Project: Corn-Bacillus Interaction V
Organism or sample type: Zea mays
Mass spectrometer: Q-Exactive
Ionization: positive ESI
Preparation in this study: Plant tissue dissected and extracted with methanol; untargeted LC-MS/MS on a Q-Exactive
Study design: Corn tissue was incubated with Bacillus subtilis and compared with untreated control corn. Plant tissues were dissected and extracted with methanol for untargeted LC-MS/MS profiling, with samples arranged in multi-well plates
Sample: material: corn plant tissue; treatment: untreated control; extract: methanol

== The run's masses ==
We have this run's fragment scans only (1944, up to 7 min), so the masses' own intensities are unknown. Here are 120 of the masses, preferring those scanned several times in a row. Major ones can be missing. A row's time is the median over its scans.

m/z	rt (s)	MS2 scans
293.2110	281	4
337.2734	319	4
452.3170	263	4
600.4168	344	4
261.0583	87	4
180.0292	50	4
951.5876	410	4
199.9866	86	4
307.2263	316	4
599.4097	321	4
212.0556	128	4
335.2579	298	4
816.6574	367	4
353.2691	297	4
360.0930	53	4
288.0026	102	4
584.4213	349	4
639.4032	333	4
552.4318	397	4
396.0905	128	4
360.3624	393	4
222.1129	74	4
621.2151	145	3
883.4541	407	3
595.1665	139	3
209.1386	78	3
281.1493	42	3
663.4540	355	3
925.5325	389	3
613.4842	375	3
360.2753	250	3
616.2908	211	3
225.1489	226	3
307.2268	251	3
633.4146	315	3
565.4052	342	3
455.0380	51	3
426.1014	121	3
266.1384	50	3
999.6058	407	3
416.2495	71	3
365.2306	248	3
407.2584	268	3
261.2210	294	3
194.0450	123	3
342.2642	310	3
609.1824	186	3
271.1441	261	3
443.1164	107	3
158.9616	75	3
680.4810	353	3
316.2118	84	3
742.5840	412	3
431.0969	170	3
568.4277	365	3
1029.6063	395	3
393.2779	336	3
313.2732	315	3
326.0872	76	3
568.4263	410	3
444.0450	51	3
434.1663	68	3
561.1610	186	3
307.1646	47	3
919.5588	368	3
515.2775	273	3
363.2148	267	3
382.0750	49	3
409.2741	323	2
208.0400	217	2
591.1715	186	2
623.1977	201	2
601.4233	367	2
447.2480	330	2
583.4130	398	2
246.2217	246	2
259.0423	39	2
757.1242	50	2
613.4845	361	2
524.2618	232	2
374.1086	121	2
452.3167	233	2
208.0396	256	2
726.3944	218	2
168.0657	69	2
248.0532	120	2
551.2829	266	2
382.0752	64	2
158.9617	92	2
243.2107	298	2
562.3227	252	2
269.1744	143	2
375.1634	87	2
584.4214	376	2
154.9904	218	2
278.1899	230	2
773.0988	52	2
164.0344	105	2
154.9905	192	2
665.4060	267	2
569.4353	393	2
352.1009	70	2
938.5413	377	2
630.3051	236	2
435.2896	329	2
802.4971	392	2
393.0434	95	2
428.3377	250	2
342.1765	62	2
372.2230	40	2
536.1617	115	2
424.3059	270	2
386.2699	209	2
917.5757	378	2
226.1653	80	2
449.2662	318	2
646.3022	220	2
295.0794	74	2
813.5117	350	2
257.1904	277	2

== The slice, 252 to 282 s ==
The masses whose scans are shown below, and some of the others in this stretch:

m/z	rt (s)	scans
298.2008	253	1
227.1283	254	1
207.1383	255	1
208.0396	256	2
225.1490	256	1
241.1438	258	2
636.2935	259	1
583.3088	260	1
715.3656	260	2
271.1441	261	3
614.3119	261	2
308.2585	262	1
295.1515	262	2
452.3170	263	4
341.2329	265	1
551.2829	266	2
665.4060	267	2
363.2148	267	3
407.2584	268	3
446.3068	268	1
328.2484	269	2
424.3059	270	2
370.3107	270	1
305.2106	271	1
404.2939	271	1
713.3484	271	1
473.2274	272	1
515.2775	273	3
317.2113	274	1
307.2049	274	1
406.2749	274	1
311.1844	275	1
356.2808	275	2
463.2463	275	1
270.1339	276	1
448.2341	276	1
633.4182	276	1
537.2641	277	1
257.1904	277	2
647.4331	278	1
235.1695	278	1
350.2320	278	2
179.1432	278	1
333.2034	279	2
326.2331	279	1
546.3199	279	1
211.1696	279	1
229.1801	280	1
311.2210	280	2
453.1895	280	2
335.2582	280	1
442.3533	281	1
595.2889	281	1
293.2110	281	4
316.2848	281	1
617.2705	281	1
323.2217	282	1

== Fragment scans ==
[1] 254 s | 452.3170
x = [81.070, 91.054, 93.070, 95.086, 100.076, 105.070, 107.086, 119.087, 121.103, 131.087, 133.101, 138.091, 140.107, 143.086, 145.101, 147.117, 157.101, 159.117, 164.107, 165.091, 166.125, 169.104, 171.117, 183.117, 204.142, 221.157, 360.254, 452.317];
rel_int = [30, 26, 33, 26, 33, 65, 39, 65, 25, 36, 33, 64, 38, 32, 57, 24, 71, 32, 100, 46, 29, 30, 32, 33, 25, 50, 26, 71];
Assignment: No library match. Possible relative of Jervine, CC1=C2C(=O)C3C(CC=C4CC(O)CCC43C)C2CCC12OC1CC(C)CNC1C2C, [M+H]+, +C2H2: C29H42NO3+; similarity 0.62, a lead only. Formula: undetermined. Small ions: 171.117 C13H15+, 164.107 C10H14NO+, 159.117 C12H15+, 157.101 C12H13+, 147.117 C11H15+, 145.101 C11H13+, 143.086 C11H11+, 140.107 C8H14NO+, 133.101 C10H13+, 107.086 C8H11+, 105.070 C8H9+, 100.076 C5H10NO+, 95.086 C7H11+, 93.070 C7H9+, 91.054 C7H7+, 81.070 C6H9+. Commonly read as 91.054 (benzyl or tropylium), though other structures fit.

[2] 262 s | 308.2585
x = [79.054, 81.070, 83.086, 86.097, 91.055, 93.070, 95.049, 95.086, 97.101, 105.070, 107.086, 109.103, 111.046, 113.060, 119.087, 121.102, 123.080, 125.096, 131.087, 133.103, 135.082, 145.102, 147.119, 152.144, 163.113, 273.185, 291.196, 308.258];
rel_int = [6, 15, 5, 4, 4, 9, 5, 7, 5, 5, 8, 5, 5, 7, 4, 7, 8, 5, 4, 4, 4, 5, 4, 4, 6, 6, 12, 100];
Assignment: The ion is C19H34NO2+. (p = 0.98).
Peaks:
- 79.054 C6H7+
- 81.070 C6H9+
- 83.086 C6H11+
- 86.097 C5H12N+
- 91.055 C7H7+
- 93.070 C7H9+
- 95.049 C6H7O+
- 95.086 C7H11+
- 97.101 C7H13+
- 105.070 C8H9+
- 107.086 C8H11+
- 113.060 C6H9O2+
- 123.080 C8H11O+
- 125.096 C8H13O+
- 145.102 C11H13+
- 152.144 C10H18N+
- 308.258 C19H34NO2+ (precursor)

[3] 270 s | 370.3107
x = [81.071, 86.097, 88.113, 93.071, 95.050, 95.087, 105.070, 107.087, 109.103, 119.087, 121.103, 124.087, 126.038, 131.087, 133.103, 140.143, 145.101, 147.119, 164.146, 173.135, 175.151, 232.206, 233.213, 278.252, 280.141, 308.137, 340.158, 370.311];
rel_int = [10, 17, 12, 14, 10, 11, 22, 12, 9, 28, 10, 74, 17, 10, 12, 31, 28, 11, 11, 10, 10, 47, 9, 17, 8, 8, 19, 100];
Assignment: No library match. Formula: undetermined. Small ions: 145.101 C11H13+, 140.143 C9H18N+, 105.070 C8H9+, 95.050 C6H7O+, 86.097 C5H12N+. Commonly read as 86.097 (leucine or isoleucine immonium), though other structures fit.

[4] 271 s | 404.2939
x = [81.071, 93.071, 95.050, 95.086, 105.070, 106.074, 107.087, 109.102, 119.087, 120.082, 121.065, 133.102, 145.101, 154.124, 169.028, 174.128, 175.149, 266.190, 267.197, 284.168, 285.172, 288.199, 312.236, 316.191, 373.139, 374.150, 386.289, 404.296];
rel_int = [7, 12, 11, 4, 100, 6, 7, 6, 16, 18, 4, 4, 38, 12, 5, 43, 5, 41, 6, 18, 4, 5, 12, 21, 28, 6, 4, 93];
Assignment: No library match. Formula: undetermined. Small ions: 174.128 C12H16N+, 145.101 C11H13+, 105.070 C8H9+, 95.050 C6H7O+, 81.071 C6H9+.

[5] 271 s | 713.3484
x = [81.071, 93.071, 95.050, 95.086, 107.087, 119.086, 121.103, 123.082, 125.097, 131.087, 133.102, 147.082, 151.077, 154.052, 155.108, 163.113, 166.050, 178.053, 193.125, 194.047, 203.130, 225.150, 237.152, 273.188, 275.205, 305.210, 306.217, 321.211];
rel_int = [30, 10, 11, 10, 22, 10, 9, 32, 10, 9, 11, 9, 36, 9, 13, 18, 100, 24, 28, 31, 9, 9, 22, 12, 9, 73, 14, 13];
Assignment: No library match. Formula: undetermined. Small ions: 125.097 C8H13O+, 119.086 C9H11+, 95.086 C7H11+, 95.050 C6H7O+, 93.071 C7H9+, 81.071 C6H9+.

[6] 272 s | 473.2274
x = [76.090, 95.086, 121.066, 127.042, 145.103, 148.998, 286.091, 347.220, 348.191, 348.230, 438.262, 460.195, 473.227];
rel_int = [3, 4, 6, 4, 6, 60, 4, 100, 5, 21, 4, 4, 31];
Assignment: Ion formula probably C21H39NaO8P+. (p = 0.51).
Peaks:
- 121.066 C8H9O+
- 148.998 C2H7NaO4P+
- 347.220 C19H32NaO4+
- 473.227 C21H39NaO8P+ (precursor)
Possible structures for C21H39O8P [M+Na]+ (probability):
- CCC=CCCCCCCCC(=O)OC(COC(=O)CCC)COP(=O)(O)OCC 0.10
- something else 0.90

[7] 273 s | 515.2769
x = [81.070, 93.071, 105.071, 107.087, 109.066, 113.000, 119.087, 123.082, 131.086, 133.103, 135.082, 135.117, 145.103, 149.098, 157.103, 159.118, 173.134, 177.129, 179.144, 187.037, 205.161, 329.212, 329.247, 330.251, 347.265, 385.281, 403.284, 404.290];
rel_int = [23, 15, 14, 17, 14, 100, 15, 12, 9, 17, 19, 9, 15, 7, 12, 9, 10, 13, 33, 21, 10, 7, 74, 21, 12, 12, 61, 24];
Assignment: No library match. Formula: undetermined. Small ions: 135.117 C10H15+, 131.086 C10H11+, 81.070 C6H9+.

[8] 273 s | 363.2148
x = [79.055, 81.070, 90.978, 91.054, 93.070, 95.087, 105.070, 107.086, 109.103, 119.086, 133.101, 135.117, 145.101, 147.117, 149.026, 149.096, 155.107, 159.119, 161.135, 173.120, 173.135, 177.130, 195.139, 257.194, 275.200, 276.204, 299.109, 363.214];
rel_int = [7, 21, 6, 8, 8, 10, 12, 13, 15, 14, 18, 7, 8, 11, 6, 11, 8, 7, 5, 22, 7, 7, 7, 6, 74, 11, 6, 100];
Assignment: Ion C19H32NaO5+, likely [M+Na]+ of C19H32O5; structure open. This scan alone may not settle the call. (p = 0.84).
Peaks:
- 79.055 C6H7+
- 81.070 C6H9+
- 91.054 C7H7+
- 93.070 C7H9+
- 105.070 C8H9+
- 107.086 C8H11+
- 119.086 C9H11+
- 133.101 C10H13+
- 135.117 C10H15+
- 145.101 C11H13+
- 147.117 C11H15+
- 149.096 C10H13O+
- 155.107 C9H15O2+
- 195.139 C12H19O2+
- 275.200 C18H27O2+
- 363.214 C19H32NaO5+ (precursor)

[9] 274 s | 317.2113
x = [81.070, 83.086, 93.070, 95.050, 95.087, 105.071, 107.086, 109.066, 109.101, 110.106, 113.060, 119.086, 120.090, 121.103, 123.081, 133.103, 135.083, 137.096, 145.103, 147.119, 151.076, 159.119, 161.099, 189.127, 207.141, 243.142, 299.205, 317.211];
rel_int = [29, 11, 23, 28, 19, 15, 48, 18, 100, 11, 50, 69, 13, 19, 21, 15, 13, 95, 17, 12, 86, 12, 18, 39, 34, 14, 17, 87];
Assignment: Ion C20H29O3+, likely [M+H]+ of C20H28O3; structure open. (p = 0.78).
Peaks:
- 81.070 C6H9+
- 83.086 C6H11+
- 93.070 C7H9+
- 107.086 C8H11+
- 109.101 C8H13+
- 113.060 C6H9O2+
- 119.086 C9H11+
- 123.081 C8H11O+
- 137.096 C9H13O+
- 151.076 C9H11O2+
- 189.127 C13H17O+
- 317.211 C20H29O3+ (precursor)
Possible structures for C20H28O3 [M+H]+ (probability):
- hydroxyretinoate, CC(C=CC1=C(C)C(O)CCC1(C)C)=CC=CC(C)=CC(=O)O 0.18
- CC(C=CC1=C(C)C(=O)C(O)CC1(C)C)=CC=CC(C)=CCO 0.07
- CC(C=CC=C(C)C=CC(=O)C1(C)CC(O)CC1(C)C)=CC=O 0.05
- CC(C=CC=C(C)C=CC12OC1(C)CC(O)CC2(C)C)=CC=O (in silico) 0.03
- something else 0.67

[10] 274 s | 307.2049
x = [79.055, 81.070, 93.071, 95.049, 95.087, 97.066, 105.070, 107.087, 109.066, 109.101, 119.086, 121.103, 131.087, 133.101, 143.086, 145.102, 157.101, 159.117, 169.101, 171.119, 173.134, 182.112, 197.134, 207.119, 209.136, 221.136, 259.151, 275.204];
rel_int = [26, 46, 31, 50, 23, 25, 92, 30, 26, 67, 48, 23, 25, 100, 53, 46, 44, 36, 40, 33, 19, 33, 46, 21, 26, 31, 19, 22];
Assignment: Ion formula probably C22H27O+. (p = 0.81).
Peaks:
- 79.055 C6H7+
- 81.070 C6H9+
- 93.071 C7H9+
- 95.049 C6H7O+
- 95.087 C7H11+
- 105.070 C8H9+
- 109.101 C8H13+
- 119.086 C9H11+
- 133.101 C10H13+
- 143.086 C11H11+
- 145.102 C11H13+
- 157.101 C12H13+
- 159.117 C12H15+
- 169.101 C13H13+
- 197.134 C15H17+

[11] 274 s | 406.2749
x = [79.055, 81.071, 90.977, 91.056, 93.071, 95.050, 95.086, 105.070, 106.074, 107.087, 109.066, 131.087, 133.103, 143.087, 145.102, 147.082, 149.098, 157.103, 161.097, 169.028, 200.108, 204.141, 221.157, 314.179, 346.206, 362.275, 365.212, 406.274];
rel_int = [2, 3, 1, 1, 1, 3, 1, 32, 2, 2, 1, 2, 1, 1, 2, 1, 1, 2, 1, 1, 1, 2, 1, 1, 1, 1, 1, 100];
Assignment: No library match. Formula: undetermined. Small ions: 105.070 C8H9+, 95.050 C6H7O+, 81.071 C6H9+, 79.055 C6H7+.

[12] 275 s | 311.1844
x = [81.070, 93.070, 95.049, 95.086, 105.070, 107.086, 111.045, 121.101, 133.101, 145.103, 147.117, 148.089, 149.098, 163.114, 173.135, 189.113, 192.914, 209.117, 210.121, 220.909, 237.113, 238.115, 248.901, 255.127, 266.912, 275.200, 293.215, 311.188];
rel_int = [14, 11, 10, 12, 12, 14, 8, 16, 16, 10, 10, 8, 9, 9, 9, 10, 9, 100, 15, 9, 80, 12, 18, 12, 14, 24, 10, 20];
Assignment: Ion formula probably C17H27O5+. (p = 0.58).
Peaks:
- 81.070 C6H9+
- 93.070 C7H9+
- 95.049 C6H7O+
- 95.086 C7H11+
- 105.070 C8H9+
- 107.086 C8H11+
- 133.101 C10H13+
- 147.117 C11H15+
- 189.113 C9H17O4+
- 209.117 C12H17O3+
- 237.113 C13H17O4+ (loss of C4H10O)
- 311.188 C17H27O5+ (precursor)

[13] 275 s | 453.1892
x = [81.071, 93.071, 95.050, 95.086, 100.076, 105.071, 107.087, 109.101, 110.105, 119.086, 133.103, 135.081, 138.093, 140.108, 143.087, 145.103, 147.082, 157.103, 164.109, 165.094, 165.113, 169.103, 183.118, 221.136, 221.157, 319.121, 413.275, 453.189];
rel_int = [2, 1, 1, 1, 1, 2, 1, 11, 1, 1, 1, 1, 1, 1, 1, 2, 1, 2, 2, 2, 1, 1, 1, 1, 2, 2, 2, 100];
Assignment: The ion is C24H30NaO7+. Another ion of the same compound would help confirm this.

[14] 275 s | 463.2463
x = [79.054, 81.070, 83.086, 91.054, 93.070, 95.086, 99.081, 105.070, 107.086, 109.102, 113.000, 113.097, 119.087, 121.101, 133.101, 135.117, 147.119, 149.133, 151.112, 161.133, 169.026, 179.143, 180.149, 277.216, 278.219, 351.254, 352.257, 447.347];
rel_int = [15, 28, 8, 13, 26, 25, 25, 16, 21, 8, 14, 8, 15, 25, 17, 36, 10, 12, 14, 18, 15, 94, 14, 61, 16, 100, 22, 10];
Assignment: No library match. Formula: undetermined. Small ions: 161.133 C12H17+, 151.112 C10H15O+, 149.133 C11H17+, 135.117 C10H15+, 133.101 C10H13+, 107.086 C8H11+, 105.070 C8H9+, 99.081 C6H11O+, 95.086 C7H11+, 93.070 C7H9+, 91.054 C7H7+, 83.086 C6H11+, 81.070 C6H9+, 79.054 C6H7+.

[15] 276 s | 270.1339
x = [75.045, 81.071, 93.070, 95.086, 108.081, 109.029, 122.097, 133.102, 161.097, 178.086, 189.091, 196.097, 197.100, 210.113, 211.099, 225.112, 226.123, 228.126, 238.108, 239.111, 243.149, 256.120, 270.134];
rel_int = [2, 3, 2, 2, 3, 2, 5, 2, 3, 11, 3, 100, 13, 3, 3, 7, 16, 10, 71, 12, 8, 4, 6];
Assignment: Ion formula probably C13H20NO5+. (p = 0.60).
Peaks:
- 122.097 C8H12N+
- 178.086 C10H12NO2+ (loss of C3H8O3)
- 196.097 C10H14NO3+ (loss of C3H6O2)
- 225.112 C12H17O4+ (loss of CH3NO)
- 238.108 C12H16NO4+ (loss of CH4O)
- 270.134 C13H20NO5+ (precursor)

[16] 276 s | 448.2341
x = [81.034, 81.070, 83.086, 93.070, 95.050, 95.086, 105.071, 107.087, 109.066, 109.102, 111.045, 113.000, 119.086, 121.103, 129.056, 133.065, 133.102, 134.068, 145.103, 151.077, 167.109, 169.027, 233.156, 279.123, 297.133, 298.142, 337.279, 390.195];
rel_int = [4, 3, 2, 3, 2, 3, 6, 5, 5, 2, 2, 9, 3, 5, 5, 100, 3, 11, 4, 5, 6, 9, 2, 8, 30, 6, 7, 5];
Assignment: Ion C24H34NO7+, likely [M+NH4]+ of C24H30O7; structure open. This scan alone may not settle the call. (p = 0.86).
Peaks:
- 133.065 C9H9O+
- 279.123 C15H19O5+
- 297.133 C15H21O6+

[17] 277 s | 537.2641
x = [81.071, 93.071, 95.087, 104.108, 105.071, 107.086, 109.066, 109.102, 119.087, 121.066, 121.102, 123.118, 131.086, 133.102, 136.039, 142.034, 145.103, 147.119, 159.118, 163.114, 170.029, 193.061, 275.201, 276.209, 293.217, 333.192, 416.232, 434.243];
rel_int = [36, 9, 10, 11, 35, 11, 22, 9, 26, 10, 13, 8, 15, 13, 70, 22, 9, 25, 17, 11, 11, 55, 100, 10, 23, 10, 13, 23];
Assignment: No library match. Formula: undetermined. Small ions: 159.118 C12H15+, 131.086 C10H11+, 123.118 C9H15+, 107.086 C8H11+, 104.108 C5H14NO+.

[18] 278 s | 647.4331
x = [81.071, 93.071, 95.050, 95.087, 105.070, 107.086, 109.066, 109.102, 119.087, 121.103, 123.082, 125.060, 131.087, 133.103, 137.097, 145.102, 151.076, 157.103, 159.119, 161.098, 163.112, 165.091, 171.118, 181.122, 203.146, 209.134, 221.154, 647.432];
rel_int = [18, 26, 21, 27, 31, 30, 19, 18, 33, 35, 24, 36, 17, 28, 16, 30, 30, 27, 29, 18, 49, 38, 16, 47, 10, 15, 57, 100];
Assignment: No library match. Formula: undetermined. Small ions: 145.102 C11H13+, 125.060 C7H9O2+, 107.086 C8H11+, 105.070 C8H9+, 95.050 C6H7O+, 81.071 C6H9+.

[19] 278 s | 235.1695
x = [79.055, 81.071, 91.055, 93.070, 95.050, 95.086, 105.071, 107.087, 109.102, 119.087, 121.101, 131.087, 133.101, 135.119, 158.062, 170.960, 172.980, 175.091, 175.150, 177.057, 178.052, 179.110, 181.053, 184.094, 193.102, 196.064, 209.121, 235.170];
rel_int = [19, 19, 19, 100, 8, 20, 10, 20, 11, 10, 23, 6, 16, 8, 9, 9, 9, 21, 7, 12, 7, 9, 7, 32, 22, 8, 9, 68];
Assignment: Ion C15H23O2+, likely [M+H]+ of C15H22O2; structure open. (p = 0.86).
Peaks:
- 79.055 C6H7+
- 81.071 C6H9+
- 93.070 C7H9+
- 95.086 C7H11+
- 133.101 C10H13+
- 235.170 C15H23O2+ (precursor)

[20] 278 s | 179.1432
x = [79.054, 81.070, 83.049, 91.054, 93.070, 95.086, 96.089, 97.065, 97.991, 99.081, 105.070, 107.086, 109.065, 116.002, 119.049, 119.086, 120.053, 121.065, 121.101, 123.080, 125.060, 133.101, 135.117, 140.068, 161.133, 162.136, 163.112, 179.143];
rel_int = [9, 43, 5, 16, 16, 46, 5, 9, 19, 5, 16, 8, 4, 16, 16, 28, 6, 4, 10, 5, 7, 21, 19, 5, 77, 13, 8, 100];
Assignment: The ion is C12H19O+. Possibly formed in the source. (p = 1.00).
Peaks:
- 79.054 C6H7+
- 81.070 C6H9+ (loss of C6H10O)
- 83.049 C5H7O+ (loss of C7H12)
- 91.054 C7H7+ (loss of C5H12O)
- 93.070 C7H9+ (loss of C5H10O)
- 95.086 C7H11+ (loss of C5H8O)
- 97.065 C6H9O+ (loss of C6H10)
- 99.081 C6H11O+ (loss of C6H8)
- 105.070 C8H9+ (loss of C4H10O)
- 107.086 C8H11+ (loss of C4H8O)
- 109.065 C7H9O+ (loss of C5H10)
- 119.086 C9H11+ (loss of C3H8O)
- 121.065 C8H9O+ (loss of C4H10)
- 123.080 C8H11O+ (loss of C4H8)
- 133.101 C10H13+ (loss of C2H6O)
- 135.117 C10H15+ (loss of C2H4O)
- 161.133 C12H17+ (loss of H2O)
- 163.112 C11H15O+ (loss of CH4)
- 179.143 C12H19O+ (precursor)

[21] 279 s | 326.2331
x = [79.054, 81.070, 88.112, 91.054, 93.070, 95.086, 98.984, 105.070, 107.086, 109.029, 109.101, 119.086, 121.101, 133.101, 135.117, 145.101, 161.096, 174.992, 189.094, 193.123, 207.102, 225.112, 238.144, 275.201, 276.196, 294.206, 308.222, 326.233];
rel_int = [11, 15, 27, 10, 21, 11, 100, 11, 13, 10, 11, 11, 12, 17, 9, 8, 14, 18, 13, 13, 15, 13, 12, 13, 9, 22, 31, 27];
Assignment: Ion C18H32NO4+, likely [M+H]+ of C18H31NO4; structure open. (p = 0.81).
Peaks:
- 79.054 C6H7+
- 81.070 C6H9+
- 88.112 C5H14N+
- 91.054 C7H7+
- 93.070 C7H9+
- 95.086 C7H11+
- 105.070 C8H9+
- 107.086 C8H11+
- 109.029 C6H5O2+
- 109.101 C8H13+
- 119.086 C9H11+
- 133.101 C10H13+
- 135.117 C10H15+
- 145.101 C11H13+
- 161.096 C11H13O+
- 193.123 C12H17O2+
- 225.112 C12H17O4+
- 238.144 C13H20NO3+ (loss of C5H12O)
- 276.196 C17H26NO2+
- 294.206 C17H28NO3+ (loss of CH4O)
- 308.222 C18H30NO3+ (loss of H2O)
- 326.233 C18H32NO4+ (precursor)

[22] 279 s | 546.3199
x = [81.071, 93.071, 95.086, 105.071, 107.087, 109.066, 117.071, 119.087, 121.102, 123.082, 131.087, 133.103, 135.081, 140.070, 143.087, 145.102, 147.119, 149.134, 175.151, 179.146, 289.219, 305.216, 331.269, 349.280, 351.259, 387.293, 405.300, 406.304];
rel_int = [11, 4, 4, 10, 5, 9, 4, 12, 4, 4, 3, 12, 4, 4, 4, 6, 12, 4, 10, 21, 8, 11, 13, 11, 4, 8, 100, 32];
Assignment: Ion formula probably C27H49NO8P+. This scan alone may not settle the call.

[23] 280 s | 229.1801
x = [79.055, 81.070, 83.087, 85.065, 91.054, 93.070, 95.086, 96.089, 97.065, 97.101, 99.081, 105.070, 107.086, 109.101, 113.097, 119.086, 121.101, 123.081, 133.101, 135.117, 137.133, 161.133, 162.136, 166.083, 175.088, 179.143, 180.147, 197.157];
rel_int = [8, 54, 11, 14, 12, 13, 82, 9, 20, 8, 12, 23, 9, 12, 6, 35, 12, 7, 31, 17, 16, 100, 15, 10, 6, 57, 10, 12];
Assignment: Ion C13H25O3+, likely [M+H]+ of C13H24O3; structure open. (p = 0.97).
Peaks:
- 79.055 C6H7+
- 81.070 C6H9+
- 83.087 C6H11+
- 85.065 C5H9O+
- 91.054 C7H7+
- 93.070 C7H9+
- 95.086 C7H11+
- 97.065 C6H9O+
- 97.101 C7H13+
- 99.081 C6H11O+
- 105.070 C8H9+
- 107.086 C8H11+
- 109.101 C8H13+
- 119.086 C9H11+
- 123.081 C8H11O+
- 133.101 C10H13+
- 135.117 C10H15+
- 137.133 C10H17+ (loss of C3H8O3)
- 161.133 C12H17+
- 179.143 C12H19O+
Possible structures for C13H24O3 [M+H]+ (probability):
- methyl 11-oxododecanoate, COC(=O)CCCCCCCCCC(C)=O 0.34
- something else 0.66

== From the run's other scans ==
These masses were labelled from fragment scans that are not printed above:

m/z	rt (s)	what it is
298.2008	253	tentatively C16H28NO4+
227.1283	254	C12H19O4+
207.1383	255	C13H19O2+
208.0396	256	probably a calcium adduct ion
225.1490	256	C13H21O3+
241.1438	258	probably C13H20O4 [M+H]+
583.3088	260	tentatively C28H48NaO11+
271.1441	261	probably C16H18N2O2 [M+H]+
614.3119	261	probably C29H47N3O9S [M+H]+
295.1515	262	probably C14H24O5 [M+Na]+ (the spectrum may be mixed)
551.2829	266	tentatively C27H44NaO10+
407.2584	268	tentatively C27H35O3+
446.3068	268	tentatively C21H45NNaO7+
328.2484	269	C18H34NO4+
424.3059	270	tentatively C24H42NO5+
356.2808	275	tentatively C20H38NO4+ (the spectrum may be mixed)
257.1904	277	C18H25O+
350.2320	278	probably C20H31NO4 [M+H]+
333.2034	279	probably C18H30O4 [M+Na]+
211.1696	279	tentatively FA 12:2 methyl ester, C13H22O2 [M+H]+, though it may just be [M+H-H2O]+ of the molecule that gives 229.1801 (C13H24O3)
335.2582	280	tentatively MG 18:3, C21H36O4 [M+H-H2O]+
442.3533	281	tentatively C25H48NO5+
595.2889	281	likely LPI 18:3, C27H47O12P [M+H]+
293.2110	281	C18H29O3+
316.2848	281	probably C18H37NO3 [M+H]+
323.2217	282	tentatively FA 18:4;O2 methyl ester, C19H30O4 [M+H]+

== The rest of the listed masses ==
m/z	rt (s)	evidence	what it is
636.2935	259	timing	probably [M+Na]+ of the molecule that gives 614.3119 (C29H47N3O9S)
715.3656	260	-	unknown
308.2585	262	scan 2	C19H34NO2+
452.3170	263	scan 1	unknown
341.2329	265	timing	probably [M+H]+ of the molecule that gives 363.2148 (C19H32O5)
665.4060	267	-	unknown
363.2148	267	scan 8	probably C19H32O5 [M+Na]+
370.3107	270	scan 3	unknown
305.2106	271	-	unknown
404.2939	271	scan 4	unknown
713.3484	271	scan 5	unknown
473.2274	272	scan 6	tentatively C21H39NaO8P+
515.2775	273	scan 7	unknown
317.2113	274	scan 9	probably C20H28O3 [M+H]+
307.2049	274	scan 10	tentatively C22H27O+
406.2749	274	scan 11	unknown
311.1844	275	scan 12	tentatively C17H27O5+
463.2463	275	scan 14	unknown
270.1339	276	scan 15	tentatively C13H20NO5+
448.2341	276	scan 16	probably C24H30O7 [M+NH4]+
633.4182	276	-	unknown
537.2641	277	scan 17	unknown
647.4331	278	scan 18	unknown
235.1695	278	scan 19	probably C15H22O2 [M+H]+
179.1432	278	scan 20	C12H19O+
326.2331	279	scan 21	probably C18H31NO4 [M+H]+
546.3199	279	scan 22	tentatively C27H49NO8P+
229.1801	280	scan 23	probably C13H24O3 [M+H]+
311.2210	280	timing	probably [M+H]+ of the molecule that gives 333.2034 (C18H30O4)
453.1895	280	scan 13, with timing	probably [M+Na]+ of the molecule that gives 448.2341 (C24H30O7)
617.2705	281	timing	probably [M+Na]+ of the molecule that gives 595.2889 (likely LPI 18:3)

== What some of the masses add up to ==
- At 261 s, 2 masses probably come from one molecule, C29H47N3O9S: 614.3119 [M+H]+ and 636.2935 [M+Na]+.
- At 267 s, 2 masses probably come from one molecule, C19H32O5: 363.2148 [M+Na]+ and 341.2329 [M+H]+.
- At 276 s, 2 masses probably come from one molecule, C24H30O7: 448.2341 [M+NH4]+ and 453.1895 [M+Na]+.
- At 279 s, 2 masses probably come from one molecule, C18H30O4: 333.2034 [M+Na]+ and 311.2210 [M+H]+.
- At 281 s, 2 masses probably come from one molecule, likely LPI 18:3 (C27H47O12P): 595.2889 [M+H]+ and 617.2705 [M+Na]+.